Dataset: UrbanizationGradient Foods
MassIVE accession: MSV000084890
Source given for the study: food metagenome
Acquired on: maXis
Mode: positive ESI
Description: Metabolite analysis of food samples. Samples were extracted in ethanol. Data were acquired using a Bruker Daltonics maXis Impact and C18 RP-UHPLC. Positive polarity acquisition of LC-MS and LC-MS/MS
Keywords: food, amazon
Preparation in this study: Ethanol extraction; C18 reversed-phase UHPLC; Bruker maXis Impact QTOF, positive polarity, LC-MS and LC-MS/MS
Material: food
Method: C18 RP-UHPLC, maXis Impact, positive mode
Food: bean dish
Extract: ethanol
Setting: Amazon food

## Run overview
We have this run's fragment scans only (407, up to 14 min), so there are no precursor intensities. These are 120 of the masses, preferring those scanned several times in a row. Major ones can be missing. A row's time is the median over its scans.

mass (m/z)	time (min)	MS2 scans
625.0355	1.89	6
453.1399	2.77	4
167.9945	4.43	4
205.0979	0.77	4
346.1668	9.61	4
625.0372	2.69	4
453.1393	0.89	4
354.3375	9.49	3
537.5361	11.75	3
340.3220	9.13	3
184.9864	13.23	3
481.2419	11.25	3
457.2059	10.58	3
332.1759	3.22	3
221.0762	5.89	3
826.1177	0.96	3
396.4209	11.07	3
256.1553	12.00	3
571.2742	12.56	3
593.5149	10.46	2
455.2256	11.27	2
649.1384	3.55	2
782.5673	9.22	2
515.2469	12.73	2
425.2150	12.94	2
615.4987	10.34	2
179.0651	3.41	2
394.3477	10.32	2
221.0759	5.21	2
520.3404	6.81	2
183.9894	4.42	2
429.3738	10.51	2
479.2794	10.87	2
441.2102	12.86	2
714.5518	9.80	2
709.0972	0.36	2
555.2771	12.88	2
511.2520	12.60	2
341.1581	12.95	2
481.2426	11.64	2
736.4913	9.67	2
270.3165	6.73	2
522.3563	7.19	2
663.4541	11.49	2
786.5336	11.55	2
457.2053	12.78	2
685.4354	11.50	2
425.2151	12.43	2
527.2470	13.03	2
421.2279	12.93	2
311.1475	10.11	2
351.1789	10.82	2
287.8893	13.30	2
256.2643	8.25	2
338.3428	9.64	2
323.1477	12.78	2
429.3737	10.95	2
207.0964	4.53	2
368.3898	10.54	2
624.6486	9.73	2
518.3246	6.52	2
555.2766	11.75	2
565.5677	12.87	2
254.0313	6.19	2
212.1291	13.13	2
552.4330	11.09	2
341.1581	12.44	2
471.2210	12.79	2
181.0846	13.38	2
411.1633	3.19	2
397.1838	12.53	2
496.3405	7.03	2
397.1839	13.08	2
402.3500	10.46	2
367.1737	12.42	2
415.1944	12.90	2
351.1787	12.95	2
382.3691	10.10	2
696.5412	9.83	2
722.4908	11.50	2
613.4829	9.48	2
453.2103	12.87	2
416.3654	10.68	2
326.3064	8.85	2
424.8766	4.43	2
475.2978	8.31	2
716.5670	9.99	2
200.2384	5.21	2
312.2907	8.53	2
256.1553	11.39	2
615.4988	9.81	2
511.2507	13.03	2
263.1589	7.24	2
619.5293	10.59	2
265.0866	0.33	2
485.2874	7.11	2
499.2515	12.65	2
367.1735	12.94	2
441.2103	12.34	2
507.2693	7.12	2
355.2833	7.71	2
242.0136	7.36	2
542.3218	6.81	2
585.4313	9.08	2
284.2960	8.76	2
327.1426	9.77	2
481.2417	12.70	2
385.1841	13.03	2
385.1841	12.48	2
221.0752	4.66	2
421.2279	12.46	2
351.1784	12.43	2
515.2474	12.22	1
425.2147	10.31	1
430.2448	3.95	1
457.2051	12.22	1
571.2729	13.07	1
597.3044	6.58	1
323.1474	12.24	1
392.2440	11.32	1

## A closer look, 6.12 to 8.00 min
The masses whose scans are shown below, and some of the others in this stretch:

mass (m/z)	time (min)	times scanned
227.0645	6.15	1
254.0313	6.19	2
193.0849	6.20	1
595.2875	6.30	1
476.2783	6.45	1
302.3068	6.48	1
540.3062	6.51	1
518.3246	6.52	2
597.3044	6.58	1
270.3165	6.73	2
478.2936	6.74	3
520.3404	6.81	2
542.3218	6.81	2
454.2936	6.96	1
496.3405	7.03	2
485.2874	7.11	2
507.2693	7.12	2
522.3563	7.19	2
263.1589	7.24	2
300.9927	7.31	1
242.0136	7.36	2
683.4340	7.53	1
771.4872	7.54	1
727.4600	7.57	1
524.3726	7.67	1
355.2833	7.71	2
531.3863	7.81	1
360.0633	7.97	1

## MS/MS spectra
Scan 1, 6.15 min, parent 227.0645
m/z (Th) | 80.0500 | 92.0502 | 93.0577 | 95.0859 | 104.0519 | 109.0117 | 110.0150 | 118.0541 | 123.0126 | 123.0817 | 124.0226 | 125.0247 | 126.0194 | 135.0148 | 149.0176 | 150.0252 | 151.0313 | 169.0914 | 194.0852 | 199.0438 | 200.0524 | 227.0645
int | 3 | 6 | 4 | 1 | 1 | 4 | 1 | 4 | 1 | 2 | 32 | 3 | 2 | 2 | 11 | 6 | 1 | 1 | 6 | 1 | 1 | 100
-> Tentatively N-phenyl-1,3-benzothiazol-2-amine, c1ccc(Nc2nc3ccccc3s2)cc1 (C13H10N2S, [M+H]+). (p = 0.55). Class: Benzothiazoles.
Ranked candidates for C13H10N2S [M+H]+: N-phenyl-1,3-benzothiazol-2-amine, c1ccc(Nc2nc3ccccc3s2)cc1 (0.55); not listed (0.45)
Assigned peaks: m/z 80.0500 C5H6N+; m/z 92.0502 C6H6N+; m/z 109.0117 C6H5S+; m/z 124.0226 C6H6NS+; m/z 149.0176 C7H5N2S+ loss of C6H6; m/z 227.0645 C13H11N2S+ precursor

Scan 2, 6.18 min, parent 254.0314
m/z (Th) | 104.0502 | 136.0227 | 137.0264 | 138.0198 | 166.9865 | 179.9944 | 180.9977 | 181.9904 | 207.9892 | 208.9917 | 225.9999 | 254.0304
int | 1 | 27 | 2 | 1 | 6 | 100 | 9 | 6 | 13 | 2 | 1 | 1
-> [M+H]+ of C11H11NO2S2, probably ethyl 2-(1,3-benzothiazol-2-ylsulfanyl)acetate, CCOC(=O)CSc1nc2ccccc2s1. (p = 0.74). Class: Benzothiazoles.
Ranked candidates for C11H11NO2S2 [M+H]+: ethyl 2-(1,3-benzothiazol-2-ylsulfanyl)acetate, CCOC(=O)CSc1nc2ccccc2s1 (0.74); not listed (0.26)
Assigned peaks: m/z 136.0227 C7H6NS+ (piece *c1nc2ccccc2s1); m/z 179.9944 C8H6NS2+ (piece *CSc1nc2ccccc2s1); m/z 207.9892 C9H6NOS2+ loss of C2H6O; m/z 254.0304 C11H12NO2S2+ precursor

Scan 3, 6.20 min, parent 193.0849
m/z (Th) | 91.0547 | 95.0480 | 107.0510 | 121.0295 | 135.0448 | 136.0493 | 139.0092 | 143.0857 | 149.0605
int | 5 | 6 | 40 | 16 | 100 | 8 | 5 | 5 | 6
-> Fragments with one fitting formula: 91.0547 C7H7+. Formula candidates: C11H13O3+, score 0.43. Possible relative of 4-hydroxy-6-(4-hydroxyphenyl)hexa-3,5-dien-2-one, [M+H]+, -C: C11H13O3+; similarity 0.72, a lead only.

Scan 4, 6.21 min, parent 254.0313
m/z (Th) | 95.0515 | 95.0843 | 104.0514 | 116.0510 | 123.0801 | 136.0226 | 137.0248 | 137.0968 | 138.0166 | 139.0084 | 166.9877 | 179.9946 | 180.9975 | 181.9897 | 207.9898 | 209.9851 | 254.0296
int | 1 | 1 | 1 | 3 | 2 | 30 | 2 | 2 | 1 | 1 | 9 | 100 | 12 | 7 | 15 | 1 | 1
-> [M+H]+ of C11H11NO2S2, probably ethyl 2-(1,3-benzothiazol-2-ylsulfanyl)acetate, CCOC(=O)CSc1nc2ccccc2s1. (p = 0.74).
Ranked candidates for C11H11NO2S2 [M+H]+: ethyl 2-(1,3-benzothiazol-2-ylsulfanyl)acetate, CCOC(=O)CSc1nc2ccccc2s1 (0.74); not listed (0.26)
Assigned peaks: m/z 136.0226 C7H6NS+ (piece *c1nc2ccccc2s1); m/z 179.9946 C8H6NS2+ (piece *CSc1nc2ccccc2s1); m/z 207.9898 C9H6NOS2+ loss of C2H6O; m/z 254.0296 C11H12NO2S2+ precursor

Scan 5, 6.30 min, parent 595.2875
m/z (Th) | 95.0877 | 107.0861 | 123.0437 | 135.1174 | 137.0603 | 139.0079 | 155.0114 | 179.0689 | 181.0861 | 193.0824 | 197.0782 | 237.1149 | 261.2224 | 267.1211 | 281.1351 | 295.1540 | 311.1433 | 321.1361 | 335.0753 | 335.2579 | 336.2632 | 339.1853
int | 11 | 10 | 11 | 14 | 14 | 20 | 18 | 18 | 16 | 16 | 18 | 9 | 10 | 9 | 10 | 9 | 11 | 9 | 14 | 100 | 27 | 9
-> A weak lead: LPI 18:3, C27H47O12P, [M+H]+. (p = 0.56).
Assigned peaks: m/z 107.0861 C8H11+; m/z 135.1174 C10H15+; m/z 155.0114 C3H8O5P+; m/z 181.0861 C10H13O3+; m/z 261.2224 C18H29O+; m/z 267.1211 C21H15+; m/z 281.1351 C22H17+; m/z 295.1540 C16H23O5+; m/z 335.0753 C9H20O11P+; m/z 335.2579 C21H35O3+; m/z 339.1853 C18H27O6+

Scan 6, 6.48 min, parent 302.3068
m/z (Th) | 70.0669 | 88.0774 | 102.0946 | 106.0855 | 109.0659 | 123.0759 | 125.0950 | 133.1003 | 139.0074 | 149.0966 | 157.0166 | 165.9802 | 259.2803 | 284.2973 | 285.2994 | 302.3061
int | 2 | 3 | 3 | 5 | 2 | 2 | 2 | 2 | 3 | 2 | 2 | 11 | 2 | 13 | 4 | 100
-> Ion formula C18H40NO2+; adduct and structure open.

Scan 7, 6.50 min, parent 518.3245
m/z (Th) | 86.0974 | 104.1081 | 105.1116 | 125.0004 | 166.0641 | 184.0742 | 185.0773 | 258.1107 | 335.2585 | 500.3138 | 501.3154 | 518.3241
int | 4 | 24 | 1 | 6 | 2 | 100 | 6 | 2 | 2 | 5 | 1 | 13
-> LPC 18:3, C26H48NO7P, [M+H]+; lysophosphatidylcholine by its class-specific fragments.
Assigned peaks: m/z 86.0974 C5H12N+; m/z 104.1081 C5H14NO+; m/z 125.0004 C2H6O4P+; m/z 184.0742 C5H15NO4P+; m/z 500.3138 C26H47NO6P+ loss of H2O; m/z 518.3241 C26H49NO7P+ precursor

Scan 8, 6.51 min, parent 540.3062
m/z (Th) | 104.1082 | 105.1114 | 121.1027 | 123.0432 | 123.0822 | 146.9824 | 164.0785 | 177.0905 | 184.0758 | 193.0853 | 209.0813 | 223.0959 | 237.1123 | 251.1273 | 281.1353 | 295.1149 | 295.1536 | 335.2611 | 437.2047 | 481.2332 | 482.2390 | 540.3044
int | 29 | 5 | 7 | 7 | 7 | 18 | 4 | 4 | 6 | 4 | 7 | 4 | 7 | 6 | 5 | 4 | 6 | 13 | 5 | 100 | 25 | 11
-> Elutes with scan 7, and together they fit one molecule, C26H48NO7P, as [M+H]+ there and [M+Na]+ here. The ion is then C26H48NNaO7P+.
Assigned peaks: m/z 104.1082 C5H14NO+; m/z 121.1027 C9H13+; m/z 146.9824 C2H5NaO4P+; m/z 251.1273 C12H20NaO4+; m/z 481.2332 C23H39NaO7P+ loss of C3H9N; m/z 540.3044 C26H48NNaO7P+ precursor

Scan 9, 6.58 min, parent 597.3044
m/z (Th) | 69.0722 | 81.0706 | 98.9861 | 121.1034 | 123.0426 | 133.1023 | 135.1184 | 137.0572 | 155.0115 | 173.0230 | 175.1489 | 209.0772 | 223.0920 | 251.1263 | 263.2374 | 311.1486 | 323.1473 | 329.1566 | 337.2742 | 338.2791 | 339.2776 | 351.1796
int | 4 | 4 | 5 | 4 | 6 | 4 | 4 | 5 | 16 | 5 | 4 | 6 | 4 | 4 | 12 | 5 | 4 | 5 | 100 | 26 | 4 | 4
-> A weak lead: LPI 18:2, C27H49O12P, [M+H]+. (p = 0.56).
Assigned peaks: m/z 81.0706 C6H9+; m/z 98.9861 H4O4P+; m/z 135.1184 C10H15+; m/z 155.0115 C3H8O5P+; m/z 173.0230 C3H10O6P+; m/z 263.2374 C18H31O+; m/z 323.1473 C24H19O+; m/z 329.1566 C16H26O5P+; m/z 337.2742 C21H37O3+

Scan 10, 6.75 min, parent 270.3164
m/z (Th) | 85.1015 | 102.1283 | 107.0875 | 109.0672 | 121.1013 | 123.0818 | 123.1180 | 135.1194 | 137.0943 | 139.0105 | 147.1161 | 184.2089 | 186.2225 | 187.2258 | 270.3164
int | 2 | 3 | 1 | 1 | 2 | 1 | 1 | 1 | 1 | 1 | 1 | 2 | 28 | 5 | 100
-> Ion formula C18H40N+; adduct and structure open. May be an in-source fragment. (p = 1.00).
Assigned peaks: m/z 85.1015 C6H13+; m/z 102.1283 C6H16N+; m/z 184.2089 C12H26N+ loss of C6H14; m/z 186.2225 C12H28N+ loss of C6H12; m/z 270.3164 C18H40N+ precursor

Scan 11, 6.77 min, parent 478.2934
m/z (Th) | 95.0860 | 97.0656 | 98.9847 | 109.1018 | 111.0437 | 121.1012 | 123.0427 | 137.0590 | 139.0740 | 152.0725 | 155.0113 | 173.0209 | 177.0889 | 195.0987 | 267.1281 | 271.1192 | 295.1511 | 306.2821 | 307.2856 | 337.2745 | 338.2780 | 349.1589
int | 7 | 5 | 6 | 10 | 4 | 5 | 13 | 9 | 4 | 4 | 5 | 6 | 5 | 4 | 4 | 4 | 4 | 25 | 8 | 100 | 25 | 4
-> Lipid: LPE 18:2 (C23H44NO7P, [M+H]+).
Assigned peaks: m/z 95.0860 C7H11+; m/z 97.0656 C6H9O+; m/z 98.9847 H4O4P+; m/z 109.1018 C8H13+; m/z 121.1012 C9H13+; m/z 155.0113 C3H8O5P+; m/z 173.0209 C3H10O6P+; m/z 306.2821 C20H36NO+; m/z 337.2745 C21H37O3+

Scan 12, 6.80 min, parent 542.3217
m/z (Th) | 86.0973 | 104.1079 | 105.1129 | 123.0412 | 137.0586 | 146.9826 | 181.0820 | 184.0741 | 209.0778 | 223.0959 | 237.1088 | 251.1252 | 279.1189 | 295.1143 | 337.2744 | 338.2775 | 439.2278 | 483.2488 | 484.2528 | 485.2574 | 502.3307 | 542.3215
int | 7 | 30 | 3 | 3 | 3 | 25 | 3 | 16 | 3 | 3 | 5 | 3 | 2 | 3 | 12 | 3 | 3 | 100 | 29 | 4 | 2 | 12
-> C26H50NNaO7P+; most likely C26H50NO7P as [M+Na]+. No structure assigned. (p = 0.97).
Assigned peaks: m/z 86.0973 C5H12N+; m/z 104.1079 C5H14NO+; m/z 146.9826 C2H5NaO4P+; m/z 483.2488 C23H41NaO7P+ loss of C3H9N; m/z 542.3215 C26H50NNaO7P+ precursor

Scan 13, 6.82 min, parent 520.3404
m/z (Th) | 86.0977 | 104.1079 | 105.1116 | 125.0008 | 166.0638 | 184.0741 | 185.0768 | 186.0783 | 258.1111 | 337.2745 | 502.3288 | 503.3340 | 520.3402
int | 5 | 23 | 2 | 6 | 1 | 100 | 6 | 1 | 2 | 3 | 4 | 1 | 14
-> Comes out with scan 12, and together they fit one molecule, C26H50NO7P, as [M+Na]+ there and [M+H]+ here. LPC 18:2, C26H50NO7P, [M+H]+; lysophosphatidylcholine by its class-specific fragments.
Assigned peaks: m/z 86.0977 C5H12N+; m/z 104.1079 C5H14NO+; m/z 125.0008 C2H6O4P+; m/z 184.0741 C5H15NO4P+; m/z 502.3288 C26H49NO6P+ loss of H2O; m/z 520.3402 C26H51NO7P+ precursor

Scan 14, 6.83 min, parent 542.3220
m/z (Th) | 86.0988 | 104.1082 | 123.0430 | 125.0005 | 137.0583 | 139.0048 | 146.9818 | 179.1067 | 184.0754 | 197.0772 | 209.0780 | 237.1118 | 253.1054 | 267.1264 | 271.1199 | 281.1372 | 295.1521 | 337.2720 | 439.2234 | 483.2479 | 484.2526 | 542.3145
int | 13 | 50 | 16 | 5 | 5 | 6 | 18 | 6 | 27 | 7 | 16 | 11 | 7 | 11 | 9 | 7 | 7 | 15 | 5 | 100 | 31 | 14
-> Appears at about the same time as scan 13, and the two masses fit one molecule, C26H50NO7P, as [M+H]+ there and [M+Na]+ here. Likely the lipid LPC 18:2 (C26H50NO7P, [M+Na]+). This ion alone may not settle the call. (p = 0.83).
Assigned peaks: m/z 104.1082 C5H14NO+; m/z 146.9818 C2H5NaO4P+; m/z 337.2720 C19H38NaO3+; m/z 439.2234 C21H37NaO6P+; m/z 483.2479 C23H41NaO7P+ loss of C3H9N

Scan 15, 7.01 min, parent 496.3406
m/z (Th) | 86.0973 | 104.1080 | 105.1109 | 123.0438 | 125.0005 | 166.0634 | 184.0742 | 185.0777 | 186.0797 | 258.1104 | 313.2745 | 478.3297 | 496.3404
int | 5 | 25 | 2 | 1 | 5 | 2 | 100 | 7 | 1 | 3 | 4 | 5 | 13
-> [M+H]+ of LPC 16:0, C24H50NO7P (rule-based lipid annotation).
Assigned peaks: m/z 86.0973 C5H12N+; m/z 104.1080 C5H14NO+; m/z 125.0005 C2H6O4P+; m/z 184.0742 C5H15NO4P+; m/z 478.3297 C24H49NO6P+ loss of H2O; m/z 496.3404 C24H51NO7P+ precursor

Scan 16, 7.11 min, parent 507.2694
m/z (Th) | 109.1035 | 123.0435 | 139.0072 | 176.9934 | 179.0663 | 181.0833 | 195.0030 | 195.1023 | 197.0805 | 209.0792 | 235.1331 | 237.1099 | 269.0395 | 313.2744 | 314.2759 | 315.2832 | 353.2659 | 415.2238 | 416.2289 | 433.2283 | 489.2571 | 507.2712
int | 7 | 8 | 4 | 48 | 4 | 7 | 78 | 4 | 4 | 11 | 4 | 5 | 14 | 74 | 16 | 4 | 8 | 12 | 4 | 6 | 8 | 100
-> Likely the lipid LPG 16:0 (C22H45O9P, [M+Na]+). (p = 0.89).
Assigned peaks: m/z 176.9934 C3H7NaO5P+; m/z 195.0030 C3H9NaO6P+; m/z 313.2744 C19H37O3+; m/z 415.2238 C19H37NaO6P+ loss of C3H8O3; m/z 507.2712 C22H45NaO9P+ precursor

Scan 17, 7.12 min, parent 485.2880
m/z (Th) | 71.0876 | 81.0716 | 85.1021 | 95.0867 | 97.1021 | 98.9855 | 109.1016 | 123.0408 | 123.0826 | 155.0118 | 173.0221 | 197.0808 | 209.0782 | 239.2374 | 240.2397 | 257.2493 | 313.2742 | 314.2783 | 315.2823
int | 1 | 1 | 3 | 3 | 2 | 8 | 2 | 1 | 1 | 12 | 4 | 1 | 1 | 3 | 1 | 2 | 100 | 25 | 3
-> Elutes with scan 16, and the two masses fit one molecule, C22H45O9P, as [M+Na]+ there and [M+H]+ here. Lipid LPG 16:0 (C22H45O9P, [M+H]+), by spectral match.
Assigned peaks: m/z 109.1016 C8H13+; m/z 155.0118 C3H8O5P+; m/z 173.0221 C3H10O6P+; m/z 239.2374 C16H31O+; m/z 257.2493 C16H33O2+; m/z 313.2742 C19H37O3+

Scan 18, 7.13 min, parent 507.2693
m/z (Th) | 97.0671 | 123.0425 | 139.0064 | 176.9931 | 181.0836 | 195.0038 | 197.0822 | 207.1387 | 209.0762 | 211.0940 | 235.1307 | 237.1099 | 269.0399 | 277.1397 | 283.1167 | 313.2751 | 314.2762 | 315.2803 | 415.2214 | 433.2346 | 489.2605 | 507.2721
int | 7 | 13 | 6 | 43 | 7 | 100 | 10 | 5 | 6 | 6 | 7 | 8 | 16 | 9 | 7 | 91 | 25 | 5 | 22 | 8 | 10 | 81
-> Likely the lipid LPG 16:0 (C22H45O9P, [M+Na]+). (p = 0.73).
Assigned peaks: m/z 176.9931 C3H7NaO5P+; m/z 181.0836 C8H14NaO3+; m/z 195.0038 C3H9NaO6P+; m/z 211.0940 C9H16NaO4+; m/z 313.2751 C19H37O3+; m/z 433.2346 C19H39NaO7P+ loss of C3H6O2; m/z 489.2605 C22H43NaO8P+ loss of H2O; m/z 507.2721 C22H45NaO9P+ precursor

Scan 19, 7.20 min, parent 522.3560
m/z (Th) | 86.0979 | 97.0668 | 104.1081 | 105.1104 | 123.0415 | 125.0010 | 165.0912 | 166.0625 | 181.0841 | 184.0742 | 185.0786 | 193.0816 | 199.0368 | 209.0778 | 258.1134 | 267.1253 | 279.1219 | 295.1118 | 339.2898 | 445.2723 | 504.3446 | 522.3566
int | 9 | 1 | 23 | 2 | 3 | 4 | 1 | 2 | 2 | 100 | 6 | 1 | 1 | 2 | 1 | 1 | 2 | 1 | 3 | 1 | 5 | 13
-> Fragments are those of a lysophosphatidylcholine. Mass fits LPC 18:1, C26H52NO7P, as [M+H]+.
Assigned peaks: m/z 86.0979 C5H12N+; m/z 104.1081 C5H14NO+; m/z 125.0010 C2H6O4P+; m/z 184.0742 C5H15NO4P+; m/z 504.3446 C26H51NO6P+ loss of H2O; m/z 522.3566 C26H53NO7P+ precursor

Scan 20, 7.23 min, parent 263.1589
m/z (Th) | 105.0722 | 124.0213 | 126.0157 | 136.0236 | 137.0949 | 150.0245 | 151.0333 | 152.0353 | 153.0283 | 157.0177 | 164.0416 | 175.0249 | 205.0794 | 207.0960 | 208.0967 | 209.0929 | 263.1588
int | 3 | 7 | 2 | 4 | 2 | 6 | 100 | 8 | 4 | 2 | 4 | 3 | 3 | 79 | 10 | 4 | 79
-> Tentatively N,N-dibutyl-1,3-benzothiazol-2-amine, CCCCN(CCCC)c1nc2ccccc2s1 (C15H22N2S, [M+H]+). (p = 0.52).
Ranked candidates for C15H22N2S [M+H]+: N,N-dibutyl-1,3-benzothiazol-2-amine, CCCCN(CCCC)c1nc2ccccc2s1 (0.52); N,N-bis(2-methylpropyl)-1,3-benzothiazol-2-amine, CC(C)CN(CC(C)C)c1nc2ccccc2s1 (0.04); not listed (0.44)
Assigned peaks: m/z 124.0213 C6H6NS+; m/z 136.0236 C7H6NS+; m/z 151.0333 C7H7N2S+; m/z 207.0960 C11H15N2S+ loss of C4H8; m/z 263.1588 C15H23N2S+ precursor

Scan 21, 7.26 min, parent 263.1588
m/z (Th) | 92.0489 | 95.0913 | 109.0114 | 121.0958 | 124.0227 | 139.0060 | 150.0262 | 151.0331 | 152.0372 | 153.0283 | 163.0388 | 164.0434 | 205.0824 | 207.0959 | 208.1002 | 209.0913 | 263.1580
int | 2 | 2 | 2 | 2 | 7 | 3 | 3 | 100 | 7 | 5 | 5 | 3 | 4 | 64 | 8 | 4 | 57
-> Tentatively N,N-dibutyl-1,3-benzothiazol-2-amine, CCCCN(CCCC)c1nc2ccccc2s1 (C15H22N2S, [M+H]+). (p = 0.52).
Ranked candidates for C15H22N2S [M+H]+: N,N-dibutyl-1,3-benzothiazol-2-amine, CCCCN(CCCC)c1nc2ccccc2s1 (0.52); N,N-bis(2-methylpropyl)-1,3-benzothiazol-2-amine, CC(C)CN(CC(C)C)c1nc2ccccc2s1 (0.04); not listed (0.44)
Assigned peaks: m/z 124.0227 C6H6NS+; m/z 151.0331 C7H7N2S+; m/z 207.0959 C11H15N2S+ loss of C4H8; m/z 263.1580 C15H23N2S+ precursor

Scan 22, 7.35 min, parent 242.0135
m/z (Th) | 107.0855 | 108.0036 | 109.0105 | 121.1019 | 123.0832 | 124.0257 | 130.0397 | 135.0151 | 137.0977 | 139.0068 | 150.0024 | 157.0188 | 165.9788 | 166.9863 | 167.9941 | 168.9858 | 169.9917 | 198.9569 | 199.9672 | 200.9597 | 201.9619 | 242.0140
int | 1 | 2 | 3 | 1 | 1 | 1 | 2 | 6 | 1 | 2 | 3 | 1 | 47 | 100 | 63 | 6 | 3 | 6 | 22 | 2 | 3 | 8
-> C10H12NS3+; most likely C10H11NS3 as [M+H]+. No structure assigned. (p = 0.98).
Assigned peaks: m/z 165.9788 C7H4NS2+ loss of C3H8S; m/z 167.9941 C7H6NS2+ loss of C3H6S; m/z 199.9672 C7H6NS3+ loss of C3H6; m/z 242.0140 C10H12NS3+ precursor

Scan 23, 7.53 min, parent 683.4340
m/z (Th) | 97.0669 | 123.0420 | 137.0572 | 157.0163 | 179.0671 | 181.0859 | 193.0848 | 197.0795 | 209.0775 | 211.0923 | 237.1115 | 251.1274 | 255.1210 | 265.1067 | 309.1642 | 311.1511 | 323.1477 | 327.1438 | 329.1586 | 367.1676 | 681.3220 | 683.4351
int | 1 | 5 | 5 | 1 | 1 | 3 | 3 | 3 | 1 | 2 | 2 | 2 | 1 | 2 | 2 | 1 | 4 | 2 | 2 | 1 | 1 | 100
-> Tentative composition C35H64NaO11+. This ion alone may not settle the call. (p = 0.68).
Assigned peaks: m/z 97.0669 C6H9O+; m/z 193.0848 C9H14NaO3+; m/z 251.1274 C12H20NaO4+; m/z 265.1067 C12H18NaO5+; m/z 683.4351 C35H64NaO11+ precursor

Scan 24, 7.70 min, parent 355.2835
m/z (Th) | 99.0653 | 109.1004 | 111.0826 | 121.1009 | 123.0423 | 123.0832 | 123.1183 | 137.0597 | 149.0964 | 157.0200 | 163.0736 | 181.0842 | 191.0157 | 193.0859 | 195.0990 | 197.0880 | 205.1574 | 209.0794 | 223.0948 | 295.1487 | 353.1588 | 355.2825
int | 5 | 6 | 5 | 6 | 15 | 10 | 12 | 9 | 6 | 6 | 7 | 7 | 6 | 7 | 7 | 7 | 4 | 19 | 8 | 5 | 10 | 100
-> Fragments with one fitting formula: 123.1183 C9H15+, 111.0826 C7H11O+.

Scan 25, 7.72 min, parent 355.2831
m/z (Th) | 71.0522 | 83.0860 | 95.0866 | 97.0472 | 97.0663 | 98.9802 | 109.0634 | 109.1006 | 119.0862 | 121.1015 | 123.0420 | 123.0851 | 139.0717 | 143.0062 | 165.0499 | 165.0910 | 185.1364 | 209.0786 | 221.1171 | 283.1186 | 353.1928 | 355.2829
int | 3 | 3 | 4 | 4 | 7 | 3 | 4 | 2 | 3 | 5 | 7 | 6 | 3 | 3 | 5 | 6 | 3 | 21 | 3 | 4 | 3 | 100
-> Fragments with one fitting formula: 119.0862 C9H11+, 95.0866 C7H11+, 83.0860 C6H11+.

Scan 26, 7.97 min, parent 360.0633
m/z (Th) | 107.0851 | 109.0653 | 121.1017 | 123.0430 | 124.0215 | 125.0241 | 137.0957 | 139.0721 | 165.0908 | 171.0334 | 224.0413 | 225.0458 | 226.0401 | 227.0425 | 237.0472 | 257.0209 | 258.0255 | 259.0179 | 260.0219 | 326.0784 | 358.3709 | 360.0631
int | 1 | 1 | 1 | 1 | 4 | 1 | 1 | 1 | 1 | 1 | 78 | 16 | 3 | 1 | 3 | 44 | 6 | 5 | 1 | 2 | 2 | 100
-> Tentative composition C20H14N3S2+. (p = 0.58).
Assigned peaks: m/z 124.0215 C6H6NS+; m/z 360.0631 C20H14N3S2+ precursor

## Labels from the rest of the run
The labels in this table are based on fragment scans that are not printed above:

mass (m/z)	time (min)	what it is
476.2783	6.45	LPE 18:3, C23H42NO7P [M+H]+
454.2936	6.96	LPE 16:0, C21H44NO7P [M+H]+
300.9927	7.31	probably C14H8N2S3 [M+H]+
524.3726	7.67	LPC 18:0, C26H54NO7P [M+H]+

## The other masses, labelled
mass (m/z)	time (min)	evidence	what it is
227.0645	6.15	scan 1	tentatively N-phenyl-1,3-benzothiazol-2-amine, C13H10N2S [M+H]+, usually a lab contaminant
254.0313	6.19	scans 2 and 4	likely ethyl 2-(1,3-benzothiazol-2-ylsulfanyl)acetate, C11H11NO2S2 [M+H]+
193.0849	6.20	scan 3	unlabelled
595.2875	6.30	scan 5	tentatively LPI 18:3, C27H47O12P [M+H]+
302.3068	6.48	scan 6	probably C18H40NO2+
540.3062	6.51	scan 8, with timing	probably [M+Na]+ of the molecule that gives 518.3246 (LPC 18:3)
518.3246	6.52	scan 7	LPC 18:3, C26H48NO7P [M+H]+
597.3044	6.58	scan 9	tentatively LPI 18:2, C27H49O12P [M+H]+
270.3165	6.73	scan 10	C18H40N+
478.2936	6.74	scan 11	LPE 18:2, C23H44NO7P [M+H]+
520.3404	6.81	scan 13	LPC 18:2, C26H50NO7P [M+H]+
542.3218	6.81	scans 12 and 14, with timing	probably [M+Na]+ of the molecule that gives 520.3404 (LPC 18:2)
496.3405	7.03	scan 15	LPC 16:0, C24H50NO7P [M+H]+
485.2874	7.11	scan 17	putatively LPG 16:0, C22H45O9P [M+H]+
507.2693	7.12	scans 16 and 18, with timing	probably [M+Na]+ of the molecule that gives 485.2874 (putatively LPG 16:0)
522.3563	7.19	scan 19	LPC 18:1, C26H52NO7P [M+H]+
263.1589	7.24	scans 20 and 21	tentatively N,N-dibutyl-1,3-benzothiazol-2-amine, C15H22N2S [M+H]+, usually a lab contaminant
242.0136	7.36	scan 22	probably C10H11NS3 [M+H]+
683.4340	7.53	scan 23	tentatively C35H64NaO11+
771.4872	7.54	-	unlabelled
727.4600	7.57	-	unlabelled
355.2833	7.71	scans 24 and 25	unlabelled
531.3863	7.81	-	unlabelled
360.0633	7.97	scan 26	tentatively C20H14N3S2+

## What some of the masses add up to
- At 6.52 min, 2 masses probably come from one molecule, LPC 18:3 (C26H48NO7P): 518.3246 [M+H]+ and 540.3062 [M+Na]+.
- At 6.81 min, 2 masses probably come from one molecule, LPC 18:2 (C26H50NO7P): 520.3404 [M+H]+ and 542.3218 [M+Na]+.
- At 7.11 min, 2 masses probably come from one molecule, putatively LPG 16:0 (C22H45O9P): 485.2874 [M+H]+ and 507.2693 [M+Na]+.